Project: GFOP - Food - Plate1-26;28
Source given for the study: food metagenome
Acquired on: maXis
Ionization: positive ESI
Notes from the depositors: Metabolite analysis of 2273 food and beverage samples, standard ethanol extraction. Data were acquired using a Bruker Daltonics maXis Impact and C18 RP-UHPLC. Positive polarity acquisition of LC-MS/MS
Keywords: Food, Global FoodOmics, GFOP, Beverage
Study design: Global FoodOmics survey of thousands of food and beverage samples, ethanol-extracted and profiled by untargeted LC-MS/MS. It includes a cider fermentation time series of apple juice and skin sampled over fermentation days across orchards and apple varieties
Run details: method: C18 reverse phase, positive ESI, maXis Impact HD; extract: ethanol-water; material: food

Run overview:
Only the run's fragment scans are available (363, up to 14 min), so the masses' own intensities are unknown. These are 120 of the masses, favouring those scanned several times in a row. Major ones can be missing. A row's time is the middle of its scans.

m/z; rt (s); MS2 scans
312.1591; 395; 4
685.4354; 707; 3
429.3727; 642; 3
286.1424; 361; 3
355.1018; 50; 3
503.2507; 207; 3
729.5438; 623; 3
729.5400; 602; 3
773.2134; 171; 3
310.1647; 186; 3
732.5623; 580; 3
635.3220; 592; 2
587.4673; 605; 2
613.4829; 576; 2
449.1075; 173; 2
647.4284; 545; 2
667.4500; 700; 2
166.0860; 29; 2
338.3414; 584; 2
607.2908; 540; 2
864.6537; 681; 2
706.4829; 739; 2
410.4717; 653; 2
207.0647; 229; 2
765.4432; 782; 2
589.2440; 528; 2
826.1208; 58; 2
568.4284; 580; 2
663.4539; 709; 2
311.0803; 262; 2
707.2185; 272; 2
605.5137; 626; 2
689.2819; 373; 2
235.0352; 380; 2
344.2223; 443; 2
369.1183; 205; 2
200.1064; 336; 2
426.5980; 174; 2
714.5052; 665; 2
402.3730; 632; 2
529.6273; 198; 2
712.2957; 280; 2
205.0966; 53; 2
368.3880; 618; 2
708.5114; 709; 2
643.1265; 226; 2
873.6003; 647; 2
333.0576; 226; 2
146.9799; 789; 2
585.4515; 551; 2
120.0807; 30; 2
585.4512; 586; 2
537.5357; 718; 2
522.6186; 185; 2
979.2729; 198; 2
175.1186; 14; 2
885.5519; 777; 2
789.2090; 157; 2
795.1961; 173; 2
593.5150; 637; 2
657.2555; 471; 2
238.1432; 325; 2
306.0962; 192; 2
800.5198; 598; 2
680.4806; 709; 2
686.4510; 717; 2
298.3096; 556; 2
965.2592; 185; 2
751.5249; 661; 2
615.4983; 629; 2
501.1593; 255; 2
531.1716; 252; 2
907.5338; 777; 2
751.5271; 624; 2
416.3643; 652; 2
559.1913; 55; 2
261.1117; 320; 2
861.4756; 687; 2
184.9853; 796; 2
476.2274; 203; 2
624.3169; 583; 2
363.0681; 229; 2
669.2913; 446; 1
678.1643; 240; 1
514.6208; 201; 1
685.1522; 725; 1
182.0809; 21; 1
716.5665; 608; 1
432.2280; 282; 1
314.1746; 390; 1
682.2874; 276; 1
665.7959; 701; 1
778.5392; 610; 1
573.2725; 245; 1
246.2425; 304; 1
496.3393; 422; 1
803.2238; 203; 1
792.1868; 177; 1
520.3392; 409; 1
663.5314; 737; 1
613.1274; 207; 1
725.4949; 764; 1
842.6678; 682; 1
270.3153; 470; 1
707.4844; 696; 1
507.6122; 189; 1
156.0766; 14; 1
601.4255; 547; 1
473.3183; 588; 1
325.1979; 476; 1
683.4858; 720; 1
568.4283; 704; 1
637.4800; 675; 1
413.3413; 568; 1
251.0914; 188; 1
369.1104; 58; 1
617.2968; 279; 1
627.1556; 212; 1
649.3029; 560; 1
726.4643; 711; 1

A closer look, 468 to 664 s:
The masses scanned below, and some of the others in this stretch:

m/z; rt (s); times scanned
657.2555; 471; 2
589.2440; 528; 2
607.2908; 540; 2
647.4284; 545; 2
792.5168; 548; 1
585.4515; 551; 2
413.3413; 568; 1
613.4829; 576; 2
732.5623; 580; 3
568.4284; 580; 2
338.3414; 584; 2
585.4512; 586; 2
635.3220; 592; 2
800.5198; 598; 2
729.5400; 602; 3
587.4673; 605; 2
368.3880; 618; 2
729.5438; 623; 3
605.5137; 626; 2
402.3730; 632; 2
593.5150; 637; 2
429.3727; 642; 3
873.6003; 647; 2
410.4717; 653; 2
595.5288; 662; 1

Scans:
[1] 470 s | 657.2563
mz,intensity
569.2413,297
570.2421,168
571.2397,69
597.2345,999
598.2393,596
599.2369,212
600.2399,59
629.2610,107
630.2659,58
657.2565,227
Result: Precursor loses CO to 629.2610, C2H4O2 to 597.2345. Formula: undetermined. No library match.

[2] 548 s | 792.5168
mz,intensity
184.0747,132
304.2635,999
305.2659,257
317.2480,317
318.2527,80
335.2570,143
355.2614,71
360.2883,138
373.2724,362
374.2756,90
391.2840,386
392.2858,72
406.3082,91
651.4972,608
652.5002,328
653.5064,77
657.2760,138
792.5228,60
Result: Best ion formula, uncertain: C44H75NO9P+. Confidence 0.89.
Peaks: m/z 184.0747 C12H10NO+ | m/z 304.2635 C20H34NO+ | m/z 317.2480 C21H33O2+ | m/z 335.2570 C21H35O3+ | m/z 360.2883 C23H38NO2+ | m/z 373.2724 C24H37O3+ | m/z 391.2840 C24H39O4+ | m/z 651.4972 C42H67O5+ | m/z 792.5228 precursor

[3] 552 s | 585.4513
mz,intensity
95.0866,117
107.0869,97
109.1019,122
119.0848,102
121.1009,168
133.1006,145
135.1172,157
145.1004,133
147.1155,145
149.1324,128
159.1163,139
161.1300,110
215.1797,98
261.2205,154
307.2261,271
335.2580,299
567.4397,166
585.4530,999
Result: Composition C37H61O5+; not identified further. Confidence 1.00. Likely class: Glycerolipids.
Peaks: m/z 109.1019 C8H13+ | m/z 119.0848 C9H11+ | m/z 121.1009 C9H13+ | m/z 133.1006 C10H13+ | m/z 135.1172 C10H15+ | m/z 145.1004 C11H13+ | m/z 149.1324 C11H17+ | m/z 159.1163 C12H15+ | m/z 215.1797 C16H23+ | m/z 261.2205 C18H29O+ | m/z 307.2261 C19H31O3+ | m/z 335.2580 C21H35O3+ | m/z 567.4397 C37H59O4+ (H2O lost) | m/z 585.4530 precursor

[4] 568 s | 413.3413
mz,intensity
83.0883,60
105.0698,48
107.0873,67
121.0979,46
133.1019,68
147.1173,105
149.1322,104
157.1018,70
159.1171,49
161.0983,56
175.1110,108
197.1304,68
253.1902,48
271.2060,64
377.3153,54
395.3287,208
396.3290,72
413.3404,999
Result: C28H45O2+; most likely C28H44O2 as [M+H]+. No structure assigned. Confidence 0.83. Likely class: Steroids and steroid derivatives.
Peaks: m/z 105.0698 C8H9+ | m/z 133.1019 C10H13+ | m/z 147.1173 C11H15+ | m/z 149.1322 C11H17+ | m/z 157.1018 C12H13+ | m/z 159.1171 C12H15+ | m/z 175.1110 C12H15O+ | m/z 271.2060 C19H27O+ | m/z 395.3287 C28H43O+ (H2O lost) | m/z 413.3404 precursor

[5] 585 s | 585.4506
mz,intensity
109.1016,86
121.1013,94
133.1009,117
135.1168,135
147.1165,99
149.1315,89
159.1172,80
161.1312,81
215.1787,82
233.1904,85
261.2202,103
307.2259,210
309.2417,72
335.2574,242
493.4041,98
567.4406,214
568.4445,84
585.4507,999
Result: Composition C37H61O5+; not identified further. Confidence 1.00.
Peaks: m/z 109.1016 C8H13+ | m/z 121.1013 C9H13+ | m/z 133.1009 C10H13+ | m/z 135.1168 C10H15+ | m/z 147.1165 C11H15+ | m/z 149.1315 C11H17+ | m/z 159.1172 C12H15+ | m/z 215.1787 C16H23+ | m/z 233.1904 C16H25O+ | m/z 261.2202 C18H29O+ | m/z 307.2259 C19H31O3+ | m/z 309.2417 C19H33O3+ | m/z 335.2574 C21H35O3+ | m/z 493.4041 C34H53O2+ (C3H8O3 lost) | m/z 567.4406 C37H59O4+ (H2O lost) | m/z 585.4507 precursor

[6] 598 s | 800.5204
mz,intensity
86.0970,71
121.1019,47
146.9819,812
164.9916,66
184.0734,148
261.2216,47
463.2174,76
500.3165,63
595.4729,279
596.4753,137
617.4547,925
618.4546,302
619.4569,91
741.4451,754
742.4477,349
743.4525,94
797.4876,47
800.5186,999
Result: Composition C44H76NNaO8P+; not identified further. Confidence 0.97.
Peaks: m/z 86.0970 C5H12N+ | m/z 121.1019 C9H13+ | m/z 146.9819 C2H5NaO4P+ | m/z 164.9916 C2H7NaO5P+ | m/z 261.2216 C18H29O+ | m/z 595.4729 C39H63O4+ | m/z 741.4451 C41H67NaO8P+ (C3H9N lost) | m/z 800.5186 precursor

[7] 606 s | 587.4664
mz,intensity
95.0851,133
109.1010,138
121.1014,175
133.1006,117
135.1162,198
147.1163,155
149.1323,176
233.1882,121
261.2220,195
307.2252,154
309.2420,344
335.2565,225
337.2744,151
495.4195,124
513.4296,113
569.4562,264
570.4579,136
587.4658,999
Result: Composition C37H63O5+; not identified further. Confidence 0.98.
Peaks: m/z 95.0851 C7H11+ | m/z 109.1010 C8H13+ | m/z 121.1014 C9H13+ | m/z 133.1006 C10H13+ | m/z 135.1162 C10H15+ | m/z 147.1163 C11H15+ | m/z 149.1323 C11H17+ | m/z 261.2220 C18H29O+ | m/z 307.2252 C19H31O3+ | m/z 309.2420 C19H33O3+ | m/z 335.2565 C21H35O3+ | m/z 337.2744 C21H37O3+ | m/z 495.4195 C34H55O2+ (C3H8O3 lost) | m/z 513.4296 C34H57O3+ (C3H6O2 lost) | m/z 569.4562 C37H61O4+ (H2O lost) | m/z 587.4658 precursor

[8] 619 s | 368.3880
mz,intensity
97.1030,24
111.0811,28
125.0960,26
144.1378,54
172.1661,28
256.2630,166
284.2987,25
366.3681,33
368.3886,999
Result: C24H50NO+; most likely C24H49NO as [M+H]+. No structure assigned. Confidence 0.93. Likely class: Fatty Acyls.
Peaks: m/z 111.0811 C7H11O+ | m/z 125.0960 C8H13O+ | m/z 144.1378 C8H18NO+ | m/z 256.2630 C16H34NO+ | m/z 368.3886 precursor
Chance of each structure for C24H49NO [M+H]+: N-octylhexadecanamide, CCCCCCCCCCCCCCCC(=O)NCCCCCCCC, p=0.45 | N-dodecyldodecanamide, CCCCCCCCCCCCNC(=O)CCCCCCCCCCC, p=0.03 | other, p=0.52

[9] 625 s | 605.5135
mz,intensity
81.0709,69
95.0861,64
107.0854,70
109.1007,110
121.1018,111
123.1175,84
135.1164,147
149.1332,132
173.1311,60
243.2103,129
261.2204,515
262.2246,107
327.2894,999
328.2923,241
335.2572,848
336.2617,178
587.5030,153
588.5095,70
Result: C38H69O5+; most likely C38H68O5 as [M+H]+. No structure assigned. Confidence 1.00.
Peaks: m/z 95.0861 C7H11+ | m/z 107.0854 C8H11+ | m/z 109.1007 C8H13+ | m/z 121.1018 C9H13+ | m/z 123.1175 C9H15+ | m/z 135.1164 C10H15+ | m/z 149.1332 C11H17+ | m/z 243.2103 C18H27+ | m/z 261.2204 C18H29O+ | m/z 327.2894 C20H39O3+ | m/z 335.2572 C21H35O3+ | m/z 587.5030 C38H67O4+ (H2O lost)

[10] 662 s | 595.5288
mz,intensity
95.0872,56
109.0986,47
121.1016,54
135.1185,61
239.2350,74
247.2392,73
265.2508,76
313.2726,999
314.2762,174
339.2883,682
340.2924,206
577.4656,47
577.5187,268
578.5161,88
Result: DG 16:0_18:1, C37H70O5, [M+H]+ (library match).
Peaks: m/z 121.1016 C9H13+ | m/z 265.2508 C18H33O+ | m/z 313.2726 C19H37O3+ | m/z 339.2883 C21H39O3+ | m/z 577.5187 C37H69O4+ (H2O lost)

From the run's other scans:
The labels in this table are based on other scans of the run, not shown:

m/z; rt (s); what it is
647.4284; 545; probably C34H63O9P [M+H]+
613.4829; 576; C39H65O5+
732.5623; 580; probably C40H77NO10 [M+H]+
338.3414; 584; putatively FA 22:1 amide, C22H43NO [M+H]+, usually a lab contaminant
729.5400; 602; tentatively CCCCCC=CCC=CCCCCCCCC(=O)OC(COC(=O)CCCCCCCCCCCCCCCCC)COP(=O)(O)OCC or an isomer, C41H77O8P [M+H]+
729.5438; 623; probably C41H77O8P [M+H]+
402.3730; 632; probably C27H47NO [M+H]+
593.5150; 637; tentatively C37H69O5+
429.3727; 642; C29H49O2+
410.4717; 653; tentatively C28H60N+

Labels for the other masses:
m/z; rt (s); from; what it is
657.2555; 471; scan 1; no label
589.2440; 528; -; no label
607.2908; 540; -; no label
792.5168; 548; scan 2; tentatively C44H75NO9P+
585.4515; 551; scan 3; C37H61O5+
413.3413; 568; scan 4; probably C28H44O2 [M+H]+
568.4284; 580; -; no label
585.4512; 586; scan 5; C37H61O5+
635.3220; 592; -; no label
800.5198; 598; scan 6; C44H76NNaO8P+
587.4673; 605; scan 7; C37H63O5+
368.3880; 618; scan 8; probably C24H49NO [M+H]+
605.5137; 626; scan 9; probably C38H68O5 [M+H]+
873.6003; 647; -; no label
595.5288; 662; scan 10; putatively DG 16:0_18:1, C37H70O5 [M+H]+